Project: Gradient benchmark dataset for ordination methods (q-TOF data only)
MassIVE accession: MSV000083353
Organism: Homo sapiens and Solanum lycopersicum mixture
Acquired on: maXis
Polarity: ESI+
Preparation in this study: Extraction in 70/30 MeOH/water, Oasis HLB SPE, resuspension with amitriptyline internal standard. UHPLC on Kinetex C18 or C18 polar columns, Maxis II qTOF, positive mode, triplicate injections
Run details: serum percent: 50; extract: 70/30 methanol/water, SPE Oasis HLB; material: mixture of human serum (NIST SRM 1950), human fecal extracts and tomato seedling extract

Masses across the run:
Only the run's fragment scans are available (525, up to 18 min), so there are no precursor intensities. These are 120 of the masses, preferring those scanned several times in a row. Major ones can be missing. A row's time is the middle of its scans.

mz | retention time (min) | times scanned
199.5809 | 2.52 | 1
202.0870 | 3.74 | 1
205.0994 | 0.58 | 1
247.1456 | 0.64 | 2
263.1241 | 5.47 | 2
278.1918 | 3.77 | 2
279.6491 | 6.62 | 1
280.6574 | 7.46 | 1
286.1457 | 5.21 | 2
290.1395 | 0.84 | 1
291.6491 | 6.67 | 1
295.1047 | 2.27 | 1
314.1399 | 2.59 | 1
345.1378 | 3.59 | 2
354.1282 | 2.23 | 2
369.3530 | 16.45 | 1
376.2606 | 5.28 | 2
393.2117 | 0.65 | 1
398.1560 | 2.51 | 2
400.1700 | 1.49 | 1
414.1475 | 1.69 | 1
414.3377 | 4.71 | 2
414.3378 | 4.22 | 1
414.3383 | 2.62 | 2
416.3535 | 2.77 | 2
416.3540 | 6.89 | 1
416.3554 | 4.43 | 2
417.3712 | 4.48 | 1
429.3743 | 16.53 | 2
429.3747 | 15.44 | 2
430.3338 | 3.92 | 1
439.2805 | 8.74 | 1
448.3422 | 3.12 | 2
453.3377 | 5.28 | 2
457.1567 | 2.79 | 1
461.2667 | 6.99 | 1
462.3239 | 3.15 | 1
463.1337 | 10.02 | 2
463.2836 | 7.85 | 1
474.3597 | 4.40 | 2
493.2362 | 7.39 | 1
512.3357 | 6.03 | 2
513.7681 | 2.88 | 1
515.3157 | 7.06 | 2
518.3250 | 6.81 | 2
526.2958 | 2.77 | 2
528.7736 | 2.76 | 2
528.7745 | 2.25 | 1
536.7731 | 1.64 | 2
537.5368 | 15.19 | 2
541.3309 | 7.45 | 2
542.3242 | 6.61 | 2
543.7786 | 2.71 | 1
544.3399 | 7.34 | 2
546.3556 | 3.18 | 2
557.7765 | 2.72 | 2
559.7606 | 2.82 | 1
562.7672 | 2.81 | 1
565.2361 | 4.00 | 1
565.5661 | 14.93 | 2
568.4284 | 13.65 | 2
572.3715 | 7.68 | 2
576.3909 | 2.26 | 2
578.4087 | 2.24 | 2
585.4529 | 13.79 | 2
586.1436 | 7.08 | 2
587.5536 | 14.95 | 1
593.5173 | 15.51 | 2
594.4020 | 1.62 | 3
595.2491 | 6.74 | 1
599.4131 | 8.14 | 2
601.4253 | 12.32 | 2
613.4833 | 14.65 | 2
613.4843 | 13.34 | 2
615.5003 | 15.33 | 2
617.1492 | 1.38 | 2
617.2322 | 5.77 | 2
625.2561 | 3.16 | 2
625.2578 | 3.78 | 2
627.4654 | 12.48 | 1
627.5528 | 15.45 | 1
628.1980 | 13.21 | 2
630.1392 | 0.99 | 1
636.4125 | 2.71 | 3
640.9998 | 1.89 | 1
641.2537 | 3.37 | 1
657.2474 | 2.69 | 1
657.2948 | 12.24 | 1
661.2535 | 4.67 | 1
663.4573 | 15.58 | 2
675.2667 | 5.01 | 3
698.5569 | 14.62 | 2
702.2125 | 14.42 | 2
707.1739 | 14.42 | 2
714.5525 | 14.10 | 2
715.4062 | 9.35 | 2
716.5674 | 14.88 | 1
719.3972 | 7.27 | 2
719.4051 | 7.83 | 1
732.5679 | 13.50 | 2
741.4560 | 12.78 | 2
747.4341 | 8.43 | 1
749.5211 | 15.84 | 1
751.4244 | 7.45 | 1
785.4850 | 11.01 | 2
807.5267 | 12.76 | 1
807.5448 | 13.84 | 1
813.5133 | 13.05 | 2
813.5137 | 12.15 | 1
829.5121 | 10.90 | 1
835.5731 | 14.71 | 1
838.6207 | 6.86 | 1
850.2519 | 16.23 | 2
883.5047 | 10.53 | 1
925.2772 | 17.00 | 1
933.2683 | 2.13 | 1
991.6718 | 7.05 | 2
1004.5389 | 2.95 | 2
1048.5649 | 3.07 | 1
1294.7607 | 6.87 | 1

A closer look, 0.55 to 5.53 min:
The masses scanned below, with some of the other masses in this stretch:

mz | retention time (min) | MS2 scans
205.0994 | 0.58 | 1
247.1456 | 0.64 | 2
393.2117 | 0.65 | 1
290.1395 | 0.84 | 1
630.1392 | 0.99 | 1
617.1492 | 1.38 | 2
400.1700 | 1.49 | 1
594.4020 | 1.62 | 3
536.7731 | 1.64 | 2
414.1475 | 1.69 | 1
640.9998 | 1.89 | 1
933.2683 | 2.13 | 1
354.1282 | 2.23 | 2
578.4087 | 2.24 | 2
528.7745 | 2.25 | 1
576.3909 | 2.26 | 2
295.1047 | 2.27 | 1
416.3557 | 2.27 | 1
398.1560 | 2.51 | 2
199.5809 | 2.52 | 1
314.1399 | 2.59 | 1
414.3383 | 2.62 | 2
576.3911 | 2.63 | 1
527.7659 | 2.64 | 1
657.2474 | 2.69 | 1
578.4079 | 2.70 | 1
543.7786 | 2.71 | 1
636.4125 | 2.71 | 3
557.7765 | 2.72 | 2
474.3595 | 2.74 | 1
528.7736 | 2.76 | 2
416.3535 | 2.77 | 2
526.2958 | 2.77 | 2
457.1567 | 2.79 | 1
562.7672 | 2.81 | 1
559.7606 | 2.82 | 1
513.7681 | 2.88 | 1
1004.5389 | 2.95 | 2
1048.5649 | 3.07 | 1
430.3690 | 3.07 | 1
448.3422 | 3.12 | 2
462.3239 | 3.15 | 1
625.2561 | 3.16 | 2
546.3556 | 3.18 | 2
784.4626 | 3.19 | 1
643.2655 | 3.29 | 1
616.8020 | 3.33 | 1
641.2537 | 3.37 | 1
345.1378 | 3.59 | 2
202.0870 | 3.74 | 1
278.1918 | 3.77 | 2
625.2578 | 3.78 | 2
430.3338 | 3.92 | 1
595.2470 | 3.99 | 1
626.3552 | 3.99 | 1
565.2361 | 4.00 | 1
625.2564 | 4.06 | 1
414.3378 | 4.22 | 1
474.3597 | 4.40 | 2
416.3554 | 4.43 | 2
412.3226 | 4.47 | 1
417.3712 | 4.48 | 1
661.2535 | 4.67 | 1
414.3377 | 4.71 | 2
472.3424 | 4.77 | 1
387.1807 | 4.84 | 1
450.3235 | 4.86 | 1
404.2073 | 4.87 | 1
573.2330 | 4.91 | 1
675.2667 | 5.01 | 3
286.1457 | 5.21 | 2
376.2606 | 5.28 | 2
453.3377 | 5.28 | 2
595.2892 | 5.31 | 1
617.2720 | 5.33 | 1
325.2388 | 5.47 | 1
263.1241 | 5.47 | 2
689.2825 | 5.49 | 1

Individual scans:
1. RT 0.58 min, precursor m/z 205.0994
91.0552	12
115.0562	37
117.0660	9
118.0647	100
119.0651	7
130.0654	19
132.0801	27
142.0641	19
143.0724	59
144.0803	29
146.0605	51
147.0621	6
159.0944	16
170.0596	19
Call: Likely formula C11H12N2O2 ([M+H]+, ion C11H13N2O2+). Estimated probability 0.96.
Peaks: 91.0552: C7H7+ (loss of C4H6N2O2); 117.0660: C4H9N2O2+ (loss of C7H4); 118.0647: C8H8N+ (loss of C3H5NO2); 130.0654: C9H8N+ (loss of C2H5NO2); 132.0801: C9H10N+ (loss of C2H3NO2); 143.0724: C10H9N+•; 144.0803: C10H10N+ (loss of CH3NO2); 146.0605: C9H8NO+ (loss of C2H5NO); 170.0596: C11H8NO+ (loss of H2O + NH3)

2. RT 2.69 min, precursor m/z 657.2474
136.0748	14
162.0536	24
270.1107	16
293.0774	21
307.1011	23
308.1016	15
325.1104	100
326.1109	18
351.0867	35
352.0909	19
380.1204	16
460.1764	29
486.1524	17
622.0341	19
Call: Likely formula C36H36N2O10 ([M+H]+, ion C36H37N2O10+). Estimated probability 0.94.
Possible structures for C36H36N2O10 [M+H]+ (probability): 20% COc1cc(C2Oc3c(OC)cc(C=CC(=O)NCC(O)c4ccc(O)cc4)cc3C2C(=O)NCC(O)c2ccc(O)cc2)ccc1O (in silico); 80% not listed
Peaks: 136.0748: C8H10NO+; 270.1107: C13H18O6+•; 293.0774: C13H13N2O6+; 307.1011: C12H19O9+; 308.1016: C14H16N2O6+•; 325.1104: C22H15NO2+•; 351.0867: C20H15O6+; 352.0909: C15H16N2O8+•; 380.1204: C17H20N2O8+•; 460.1764: C27H26NO6+ (loss of C9H11NO4)

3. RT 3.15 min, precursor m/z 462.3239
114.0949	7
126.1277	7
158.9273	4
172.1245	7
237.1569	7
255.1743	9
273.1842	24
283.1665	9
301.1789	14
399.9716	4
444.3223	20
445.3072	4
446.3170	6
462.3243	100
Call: Ion formula probably C27H44NO5+. This scan alone may not settle the call. Estimated probability 0.79.
Peaks: 126.1277: C8H16N+; 172.1245: C13H16+•; 255.1743: C18H23O+; 273.1842: C18H25O2+ (loss of C9H19NO3); 301.1789: C19H25O3+ (loss of C8H19NO2); 462.3243: C27H44NO5+ (precursor)

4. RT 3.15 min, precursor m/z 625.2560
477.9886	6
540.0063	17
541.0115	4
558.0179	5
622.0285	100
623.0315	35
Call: Ion formula probably C36H37N2O8+. Some main peaks are unassigned, so the spectrum may be mixed.

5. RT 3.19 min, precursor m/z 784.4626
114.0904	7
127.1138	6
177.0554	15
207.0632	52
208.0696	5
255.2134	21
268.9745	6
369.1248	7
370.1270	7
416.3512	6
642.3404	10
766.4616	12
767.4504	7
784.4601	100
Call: The ion is C44H66NO11+. This scan alone may not settle the call.

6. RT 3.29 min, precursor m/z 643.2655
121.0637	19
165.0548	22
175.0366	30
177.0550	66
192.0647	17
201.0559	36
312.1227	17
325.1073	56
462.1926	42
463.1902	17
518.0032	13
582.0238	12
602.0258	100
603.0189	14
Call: Ion formula probably C36H39N2O9+. Estimated probability 0.60.
Possible structures for C36H38N2O9 [M+H]+ (probability): 40% Cannabisin E, COc1cc(C(O)C(Oc2ccc(C=CC(=O)NCCc3ccc(O)cc3)cc2OC)C(=O)NCCc2ccc(O)cc2)ccc1O; 7% COc1cc(C=CC(=O)NCCc2ccc(O)cc2)cc(OC(C(=O)NCCc2ccc(O)cc2)C(O)c2ccc(O)c(OC)c2)c1; 53% not listed
Peaks: 165.0548: C9H9O3+; 177.0550: C10H9O3+; 192.0647: C10H10NO3+; 312.1227: C18H18NO4+; 325.1073: C19H17O5+; 462.1926: C27H28NO6+ (loss of C9H11NO3); 463.1902: C31H27O4+ (loss of C5H12N2O5)

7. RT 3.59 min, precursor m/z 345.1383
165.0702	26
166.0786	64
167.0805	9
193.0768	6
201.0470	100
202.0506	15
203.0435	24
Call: [M+H]+ of C19H21ClN2O2, probably De(carboxymethoxy) cetirizine acetic acid, O=C(O)CN1CCN(C(c2ccccc2)c2ccc(Cl)cc2)CC1. Estimated probability 0.78.
Possible structures for C19H21ClN2O2 [M+H]+ (probability): 78% De(carboxymethoxy) cetirizine acetic acid, O=C(O)CN1CCN(C(c2ccccc2)c2ccc(Cl)cc2)CC1; 22% not listed
Peaks: 165.0702: C13H9+ (loss of C6H13ClN2O2); 166.0786: C13H10+•; 201.0470: C13H10Cl+ (loss of C6H12N2O2)

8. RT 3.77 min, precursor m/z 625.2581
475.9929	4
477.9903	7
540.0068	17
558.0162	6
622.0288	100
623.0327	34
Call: Ion formula probably C36H37N2O8+. Some main peaks are unassigned, so the spectrum may be mixed.

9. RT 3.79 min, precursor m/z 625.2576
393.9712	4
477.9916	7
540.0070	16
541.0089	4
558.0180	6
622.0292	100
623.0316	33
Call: Ion formula probably C36H37N2O8+. Some main peaks are unassigned, so the spectrum may be mixed.

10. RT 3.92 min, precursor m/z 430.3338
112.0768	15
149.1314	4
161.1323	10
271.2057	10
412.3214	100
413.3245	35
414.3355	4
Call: Likely formula C27H43NO3 ([M+H]+, ion C27H44NO3+). This scan alone may not settle the call. Estimated probability 0.77.
Peaks: 161.1323: C12H17+; 271.2057: C19H27O+ (loss of C8H17NO2); 412.3214: C27H42NO2+ (loss of H2O)

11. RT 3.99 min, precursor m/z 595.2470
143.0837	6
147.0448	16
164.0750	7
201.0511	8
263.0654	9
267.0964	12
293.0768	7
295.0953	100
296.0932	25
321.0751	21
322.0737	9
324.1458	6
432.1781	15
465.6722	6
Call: Likely formula C35H34N2O7 ([M+H]+, ion C35H35N2O7+). Estimated probability 0.84. Class: 2-arylbenzofuran flavonoids.
Possible structures for C35H34N2O7 [M+H]+ (probability): 20% COc1cc(C2Oc3ccc(C=CC(=O)NCCc4ccc(O)cc4)cc3C2C(=O)NCCc2ccc(O)cc2)ccc1O; 14% COc1cc(C=CC(=O)NCCc2ccc(O)cc2)cc2c1OC(c1ccc(O)cc1)C2C(=O)NCCc1ccc(O)cc1 (in silico); 66% not listed
Peaks: 147.0448: C9H7O2+; 201.0511: C7H9N2O5+; 263.0654: C12H11N2O5+; 267.0964: C12H15N2O5+; 293.0768: C13H13N2O6+; 295.0953: C18H15O4+; 296.0932: C17H14NO4+; 321.0751: C19H13O5+; 324.1458: C16H22NO6+; 432.1781: C26H26NO5+ (loss of C9H9NO2)

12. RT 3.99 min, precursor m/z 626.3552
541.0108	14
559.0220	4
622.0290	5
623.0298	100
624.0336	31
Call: The ion is C32H52NO11+. Some main peaks are unassigned, so the spectrum may be mixed.

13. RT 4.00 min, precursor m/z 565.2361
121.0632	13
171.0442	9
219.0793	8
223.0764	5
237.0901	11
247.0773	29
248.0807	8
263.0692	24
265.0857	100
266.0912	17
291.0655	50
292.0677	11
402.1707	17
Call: Likely formula C34H32N2O6 ([M+H]+, ion C34H33N2O6+). Estimated probability 0.96.
Possible structures for C34H32N2O6 [M+H]+ (probability): 51% O=C(C=Cc1ccc2c(c1)C(C(=O)NCCc1ccc(O)cc1)C(c1ccc(O)cc1)O2)NCCc1ccc(O)cc1; 49% not listed
Peaks: 171.0442: C11H7O2+; 219.0793: C16H11O+; 223.0764: C15H11O2+; 237.0901: C16H13O2+; 263.0692: C17H11O3+; 265.0857: C17H13O3+; 291.0655: C18H11O4+; 402.1707: C25H24NO4+ (loss of C9H9NO2)

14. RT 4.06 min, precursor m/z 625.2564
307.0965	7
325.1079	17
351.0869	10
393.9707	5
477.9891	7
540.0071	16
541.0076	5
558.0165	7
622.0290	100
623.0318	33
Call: The ion is C36H37N2O8+. Some main peaks are unassigned, so the spectrum may be mixed.

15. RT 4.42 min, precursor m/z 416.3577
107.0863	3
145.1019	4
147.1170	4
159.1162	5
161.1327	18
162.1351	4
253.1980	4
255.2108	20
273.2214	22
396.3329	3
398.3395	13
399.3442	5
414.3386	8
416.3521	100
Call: By mass alone: 161.1327 C12H17+, 159.1162 C12H15+, 147.1170 C11H15+, 145.1019 C11H13+, 107.0863 C8H11+.

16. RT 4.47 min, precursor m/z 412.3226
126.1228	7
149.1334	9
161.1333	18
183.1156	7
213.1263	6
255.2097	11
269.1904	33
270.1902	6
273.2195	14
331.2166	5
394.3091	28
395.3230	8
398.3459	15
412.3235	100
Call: The ion is C27H42NO2+. Estimated probability 0.99.
Peaks: 149.1334: C11H17+; 161.1333: C12H17+; 213.1263: C15H17O+ (loss of C12H25NO); 255.2097: C19H27+ (loss of C8H15NO2); 269.1904: C19H25O+ (loss of C8H17NO); 394.3091: C27H40NO+ (loss of H2O); 412.3235: C27H42NO2+ (precursor)

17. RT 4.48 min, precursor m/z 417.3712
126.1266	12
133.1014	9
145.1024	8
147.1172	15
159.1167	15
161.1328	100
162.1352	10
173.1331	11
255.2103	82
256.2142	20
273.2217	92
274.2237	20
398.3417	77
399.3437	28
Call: Ranked ion formulas (unconfirmed): C23H49N2O4+, score 0.11. By mass alone: 173.1331 C13H17+, 161.1328 C12H17+, 159.1167 C12H15+, 147.1172 C11H15+, 133.1014 C10H13+.

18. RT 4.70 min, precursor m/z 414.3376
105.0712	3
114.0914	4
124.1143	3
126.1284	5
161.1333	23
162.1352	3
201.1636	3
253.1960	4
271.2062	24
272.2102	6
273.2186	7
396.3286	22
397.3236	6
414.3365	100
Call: [M+H]+ of C27H43NO2; best candidate, uncertain: Solasodine, CC1CCC2(NC1)OC1CC3C4CC=C5CC(O)CCC5(C)C4CCC3(C)C1C2C. This scan alone may not settle the call. Estimated probability 0.67.
Possible structures for C27H43NO2 [M+H]+ (probability): 67% Solasodine, CC1CCC2(NC1)OC1CC3C4CC=C5CC(O)CCC5(C)C4CCC3(C)C1C2C; 4% CC1=C(CCC(C)CN)OC2CC3C4CC=C5CC(O)CCC5(C)C4CCC3(C)C12; 3% CC1CCC2(NC1)OC1CC3C4CC=C5CC(O)CCC5(C)C4CCC3C1(C)C2C; 3% CC1CCC2(NC1)OC1CC3C4CCC5CCC=C(O)C5(C)C4CCC3(C)C1C2C; 23% not listed
Peaks: 114.0914: C6H12NO+; 126.1284: C8H16N+; 161.1333: C12H17+; 201.1636: C15H21+; 253.1960: C19H25+ (loss of C8H19NO2); 271.2062: C19H27O+ (loss of C8H17NO); 414.3365: C27H44NO2+ (precursor)

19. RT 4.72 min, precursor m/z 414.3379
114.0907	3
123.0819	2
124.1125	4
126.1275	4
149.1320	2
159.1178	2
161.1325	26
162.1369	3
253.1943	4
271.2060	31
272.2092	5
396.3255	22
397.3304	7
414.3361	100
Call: [M+H]+ of C27H43NO2; best candidate, uncertain: Solasodine, CC1CCC2(NC1)OC1CC3C4CC=C5CC(O)CCC5(C)C4CCC3(C)C1C2C. Estimated probability 0.60.
Possible structures for C27H43NO2 [M+H]+ (probability): 60% Solasodine, CC1CCC2(NC1)OC1CC3C4CC=C5CC(O)CCC5(C)C4CCC3(C)C1C2C; 6% CC1CCC2(NC1)OC1CC3C4CCC5CCC=C(O)C5(C)C4CCC3(C)C1C2C; 34% not listed
Peaks: 114.0907: C6H12NO+; 124.1125: C8H14N+; 126.1275: C8H16N+; 149.1320: C11H17+; 159.1178: C12H15+; 161.1325: C12H17+; 253.1943: C19H25+ (loss of C8H19NO2); 271.2060: C19H27O+ (loss of C8H17NO); 396.3255: C27H42NO+ (loss of H2O); 414.3361: C27H44NO2+ (precursor)

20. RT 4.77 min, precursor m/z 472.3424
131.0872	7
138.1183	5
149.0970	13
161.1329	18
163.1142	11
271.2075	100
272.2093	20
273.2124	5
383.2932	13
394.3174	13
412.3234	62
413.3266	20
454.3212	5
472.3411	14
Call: By mass alone: 161.1329 C12H17+, 149.0970 C10H13O+.

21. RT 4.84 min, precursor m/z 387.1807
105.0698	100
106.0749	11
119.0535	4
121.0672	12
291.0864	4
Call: Ion formula probably C22H27O6+. This ion alone may not settle the call. Estimated probability 0.68.
Peaks: 105.0698: C8H9+; 291.0864: C15H15O6+ (loss of C7H12)

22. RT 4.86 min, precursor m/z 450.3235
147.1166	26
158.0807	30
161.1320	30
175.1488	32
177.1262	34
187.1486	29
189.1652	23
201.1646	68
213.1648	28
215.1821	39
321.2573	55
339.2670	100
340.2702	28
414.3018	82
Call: [M+H]+ of C26H43NO5; best candidate, uncertain: Glycoursodeoxycholic acid, CC(CCC(=O)NCC(=O)O)C1CCC2C3C(O)CC4CC(O)CCC4(C)C3CCC12C. Estimated probability 0.68. Class: Steroids and steroid derivatives.
Possible structures for C26H43NO5 [M+H]+ (probability): 68% Glycoursodeoxycholic acid, CC(CCC(=O)NCC(=O)O)C1CCC2C3C(O)CC4CC(O)CCC4(C)C3CCC12C; 3% glycodeoxycholic acid, CC(CCC(=O)NCC(=O)O)C1CCC2C3CCC4CC(O)CCC4(C)C3CC(O)C12C; 29% not listed
Peaks: 147.1166: C11H15+; 158.0807: C7H12NO3+; 161.1320: C12H17+; 175.1488: C13H19+; 187.1486: C14H19+; 201.1646: C15H21+; 213.1648: C16H21+; 321.2573: C24H33+; 339.2670: C24H35O+; 414.3018: C26H40NO3+ (loss of 2 H2O)

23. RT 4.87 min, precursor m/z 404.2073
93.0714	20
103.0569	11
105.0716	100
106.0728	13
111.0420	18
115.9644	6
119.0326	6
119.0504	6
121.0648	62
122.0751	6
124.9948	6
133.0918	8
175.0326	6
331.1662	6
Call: The ion is C22H30NO6+. This scan alone may not settle the call. Some main peaks are unassigned, so the spectrum may be mixed.

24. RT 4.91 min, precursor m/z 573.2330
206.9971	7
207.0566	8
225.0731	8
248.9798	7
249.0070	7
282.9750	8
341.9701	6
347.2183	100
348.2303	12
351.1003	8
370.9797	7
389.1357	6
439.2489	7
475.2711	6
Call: A weak lead: SQMG 16:3, C25H42O11S, [M+Na]+. This ion alone may not settle the call. Estimated probability 0.61.
Peaks: 249.0070: C8H9O7S+; 282.9750: C7H7O10S+; 347.2183: C19H32NaO4+; 348.2303: C21H32O4+•

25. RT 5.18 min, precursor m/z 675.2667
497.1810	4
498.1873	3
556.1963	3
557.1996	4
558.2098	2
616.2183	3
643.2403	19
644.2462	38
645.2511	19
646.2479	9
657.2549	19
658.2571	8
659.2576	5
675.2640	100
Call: Mass differences fit H2O to 657.2549, CH4O to 643.2403.

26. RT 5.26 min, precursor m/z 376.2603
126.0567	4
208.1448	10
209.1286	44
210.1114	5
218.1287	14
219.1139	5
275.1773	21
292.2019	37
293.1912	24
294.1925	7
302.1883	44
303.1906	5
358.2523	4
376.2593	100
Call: Tentatively CC(C)(C)C(=O)Nc1cc(NC(=O)C(C)(C)C)cc(NC(=O)C(C)(C)C)c1 or a related isomer (C21H33N3O3, [M+H]+). Estimated probability 0.52.
Possible structures for C21H33N3O3 [M+H]+ (probability): 40% CC(C)(C)C(=O)Nc1cc(NC(=O)C(C)(C)C)cc(NC(=O)C(C)(C)C)c1; 60% not listed
Peaks: 208.1448: C11H18N3O+ (loss of C10H16O2); 209.1286: C11H17N2O2+ (loss of C10H17NO); 210.1114: C11H16NO3+ (loss of C10H18N2); 218.1287: C12H16N3O+ (loss of C9H18O2); 219.1139: C12H15N2O2+ (loss of C9H19NO); 292.2019: C16H26N3O2+ (loss of C5H8O); 302.1883: C19H26O3+•; 376.2593: C21H34N3O3+ (precursor)

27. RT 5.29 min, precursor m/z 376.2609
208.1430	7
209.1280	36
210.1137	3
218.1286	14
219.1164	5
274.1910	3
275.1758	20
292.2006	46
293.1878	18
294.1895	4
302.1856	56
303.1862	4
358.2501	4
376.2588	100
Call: Tentatively CC(C)(C)C(=O)Nc1cc(NC(=O)C(C)(C)C)cc(NC(=O)C(C)(C)C)c1 or a related isomer (C21H33N3O3, [M+H]+). Estimated probability 0.52.
Possible structures for C21H33N3O3 [M+H]+ (probability): 41% CC(C)(C)C(=O)Nc1cc(NC(=O)C(C)(C)C)cc(NC(=O)C(C)(C)C)c1; 59% not listed
Peaks: 209.1280: C11H17N2O2+ (loss of C10H17NO); 218.1286: C12H16N3O+ (loss of C9H18O2); 274.1910: C16H24N3O+ (loss of C5H10O2); 275.1758: C16H23N2O2+ (loss of C5H11NO); 292.2006: C16H26N3O2+ (loss of C5H8O); 293.1878: C19H23N3+•; 302.1856: C17H24N3O2+ (loss of C4H10O); 358.2501: C21H32N3O2+ (loss of H2O); 376.2588: C21H34N3O3+ (precursor)

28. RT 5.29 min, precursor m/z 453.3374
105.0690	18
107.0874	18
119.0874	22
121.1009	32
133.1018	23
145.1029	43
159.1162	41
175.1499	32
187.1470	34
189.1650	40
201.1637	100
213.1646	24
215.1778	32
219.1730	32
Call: Likely formula C30H46O4 ([M+H-H2O]+, ion C30H45O3+). Estimated probability 0.73. Class: Prenol lipids. This scan alone may not settle the call.
Possible structures (probability): 3% Sculponeatic acid, CC1(C)C=C(CO)C2(C)C1CCC1(C)C2CC=C2C3C(O)C(C)(C)CCC3(C(=O)O)CCC21C as [M+H-H2O]+; 3% CC1CCC23CCC4(C)C5(C)CCC6C(C)(C)C(=O)CCC6(C)C5C=CC4(OC2=O)C3C1C as [M+H]+; 3% CC(C)C1C2CC3(CCC4(C)C(=CCC5C6(C)CCC(=O)C(C)(C)C6CCC54C)C13)C(=O)O2 as [M+H]+; 3% Wilforlide B, CC12CC(OC1=O)C1(C)CCC3(C)C(=CCC4C5(C)CCC(=O)C(C)(C)C5CCC43C)C1C2 as [M+H]+; 88% not listed
Peaks: 105.0690: C8H9+; 121.1009: C9H13+; 133.1018: C10H13+; 159.1162: C12H15+; 201.1637: C15H21+; 213.1646: C16H21+

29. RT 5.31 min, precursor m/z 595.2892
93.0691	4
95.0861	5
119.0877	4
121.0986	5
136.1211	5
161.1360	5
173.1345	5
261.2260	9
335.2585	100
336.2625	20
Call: Probably LPI 18:3, C27H47O12P, as [M+H]+. This ion alone may not settle the call. Estimated probability 0.78.
Peaks: 93.0691: C7H9+; 95.0861: C7H11+; 335.2585: C21H35O3+

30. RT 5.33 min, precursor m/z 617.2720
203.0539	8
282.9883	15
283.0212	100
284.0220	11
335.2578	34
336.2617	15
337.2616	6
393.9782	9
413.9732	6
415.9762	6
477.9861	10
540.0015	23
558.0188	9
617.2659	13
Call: Elutes with scan 29, and together they fit one molecule, C27H47O12P, as [M+H]+ there and [M+Na]+ here. So this ion is probably C27H47NaO12P+.
Peaks: 203.0539: C8H11O6+; 335.2578: C21H35O3+; 617.2659: C27H47NaO12P+ (precursor)

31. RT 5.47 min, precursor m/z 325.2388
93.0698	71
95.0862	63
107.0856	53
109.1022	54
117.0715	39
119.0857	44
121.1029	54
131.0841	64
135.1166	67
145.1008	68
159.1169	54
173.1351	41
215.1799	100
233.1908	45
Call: Probably MG 16:3, C19H32O4, as [M+H]+. Estimated probability 0.85.
Peaks: 93.0698: C7H9+; 95.0862: C7H11+; 107.0856: C8H11+; 119.0857: C9H11+; 135.1166: C10H15+ (loss of C9H18O4); 145.1008: C11H13+; 159.1169: C12H15+; 215.1799: C16H23+; 233.1908: C16H25O+ (loss of C3H8O3)

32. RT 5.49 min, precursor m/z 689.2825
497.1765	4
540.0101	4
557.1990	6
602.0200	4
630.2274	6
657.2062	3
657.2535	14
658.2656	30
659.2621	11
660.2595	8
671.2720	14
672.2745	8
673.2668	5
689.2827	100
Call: Mass differences fit H2O to 671.2720, CH4O to 657.2535.

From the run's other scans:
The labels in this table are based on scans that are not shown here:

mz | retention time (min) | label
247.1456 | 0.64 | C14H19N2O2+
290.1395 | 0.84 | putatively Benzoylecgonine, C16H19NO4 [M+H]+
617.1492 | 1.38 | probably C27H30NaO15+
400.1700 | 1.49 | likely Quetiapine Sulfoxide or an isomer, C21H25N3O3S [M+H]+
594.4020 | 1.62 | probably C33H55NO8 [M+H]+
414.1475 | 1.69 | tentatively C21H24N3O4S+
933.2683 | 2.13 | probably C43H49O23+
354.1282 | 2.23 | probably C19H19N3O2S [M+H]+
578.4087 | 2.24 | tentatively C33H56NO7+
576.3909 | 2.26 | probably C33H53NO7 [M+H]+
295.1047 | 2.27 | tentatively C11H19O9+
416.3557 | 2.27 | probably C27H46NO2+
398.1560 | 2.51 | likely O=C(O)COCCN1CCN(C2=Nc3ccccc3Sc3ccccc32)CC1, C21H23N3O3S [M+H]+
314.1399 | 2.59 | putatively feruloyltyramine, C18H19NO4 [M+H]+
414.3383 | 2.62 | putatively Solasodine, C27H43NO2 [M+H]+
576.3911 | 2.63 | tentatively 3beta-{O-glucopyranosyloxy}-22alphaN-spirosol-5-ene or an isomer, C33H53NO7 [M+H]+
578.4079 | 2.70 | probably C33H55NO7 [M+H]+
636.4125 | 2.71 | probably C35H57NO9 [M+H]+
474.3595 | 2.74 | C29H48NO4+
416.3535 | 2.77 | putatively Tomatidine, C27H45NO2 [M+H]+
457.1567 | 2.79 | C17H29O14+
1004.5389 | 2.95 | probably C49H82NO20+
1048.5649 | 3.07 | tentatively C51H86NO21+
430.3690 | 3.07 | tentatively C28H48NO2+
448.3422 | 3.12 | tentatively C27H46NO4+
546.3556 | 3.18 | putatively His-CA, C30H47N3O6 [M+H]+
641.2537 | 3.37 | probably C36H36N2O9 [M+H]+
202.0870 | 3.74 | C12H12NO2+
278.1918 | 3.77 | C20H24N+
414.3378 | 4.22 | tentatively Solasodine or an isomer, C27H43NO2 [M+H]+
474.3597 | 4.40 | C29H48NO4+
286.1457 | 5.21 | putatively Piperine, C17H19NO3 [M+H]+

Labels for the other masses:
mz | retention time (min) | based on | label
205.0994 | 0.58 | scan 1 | probably C11H12N2O2 [M+H]+
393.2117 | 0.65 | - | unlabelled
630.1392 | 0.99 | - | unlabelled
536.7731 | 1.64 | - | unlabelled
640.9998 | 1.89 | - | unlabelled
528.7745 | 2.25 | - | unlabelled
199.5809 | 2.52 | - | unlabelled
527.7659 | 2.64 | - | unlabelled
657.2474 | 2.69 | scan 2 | probably C36H36N2O10 [M+H]+
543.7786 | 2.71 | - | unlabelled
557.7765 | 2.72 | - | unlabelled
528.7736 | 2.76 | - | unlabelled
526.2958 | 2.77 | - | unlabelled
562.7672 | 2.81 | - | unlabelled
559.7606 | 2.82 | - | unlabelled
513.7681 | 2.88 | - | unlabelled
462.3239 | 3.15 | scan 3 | tentatively C27H44NO5+
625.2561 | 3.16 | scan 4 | tentatively C36H37N2O8+ (the spectrum may be mixed)
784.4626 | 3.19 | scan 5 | probably C44H66NO11+
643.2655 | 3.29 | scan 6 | tentatively C36H39N2O9+
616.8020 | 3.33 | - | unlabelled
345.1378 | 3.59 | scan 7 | likely De(carboxymethoxy) cetirizine acetic acid, C19H21ClN2O2 [M+H]+
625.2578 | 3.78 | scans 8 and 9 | tentatively C36H37N2O8+ (the spectrum may be mixed)
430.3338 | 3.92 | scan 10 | probably C27H43NO3 [M+H]+
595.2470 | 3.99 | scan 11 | probably C35H34N2O7 [M+H]+
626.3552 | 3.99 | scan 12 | probably C32H52NO11+ (the spectrum may be mixed)
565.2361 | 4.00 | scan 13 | probably C34H32N2O6 [M+H]+
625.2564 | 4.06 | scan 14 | probably C36H37N2O8+ (the spectrum may be mixed)
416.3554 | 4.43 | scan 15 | unlabelled
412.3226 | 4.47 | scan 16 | C27H42NO2+
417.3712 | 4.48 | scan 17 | unlabelled
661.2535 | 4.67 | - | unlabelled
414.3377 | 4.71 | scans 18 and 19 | tentatively Solasodine, C27H43NO2 [M+H]+
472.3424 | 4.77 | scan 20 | unlabelled
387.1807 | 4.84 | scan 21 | tentatively C22H27O6+
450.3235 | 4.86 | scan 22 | tentatively Glycoursodeoxycholic acid, C26H43NO5 [M+H]+
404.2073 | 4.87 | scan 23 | probably C22H30NO6+ (the spectrum may be mixed)
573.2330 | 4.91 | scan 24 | tentatively SQMG 16:3, C25H42O11S [M+Na]+
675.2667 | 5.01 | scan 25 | unlabelled
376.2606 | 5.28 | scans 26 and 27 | tentatively CC(C)(C)C(=O)Nc1cc(NC(=O)C(C)(C)C)cc(NC(=O)C(C)(C)C)c1 or an isomer, C21H33N3O3 [M+H]+, usually a lab contaminant
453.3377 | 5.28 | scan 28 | probably C30H46O4 [M+H-H2O]+
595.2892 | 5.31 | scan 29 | likely LPI 18:3, C27H47O12P [M+H]+
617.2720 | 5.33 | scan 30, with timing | probably [M+Na]+ of the molecule that gives 595.2892 (likely LPI 18:3)
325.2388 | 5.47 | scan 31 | likely MG 16:3, C19H32O4 [M+H]+
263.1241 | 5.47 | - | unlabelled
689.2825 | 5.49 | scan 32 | unlabelled

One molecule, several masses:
- At 5.31 min, 2 masses probably come from one molecule, likely LPI 18:3 (C27H47O12P): 595.2892 [M+H]+ and 617.2720 [M+Na]+.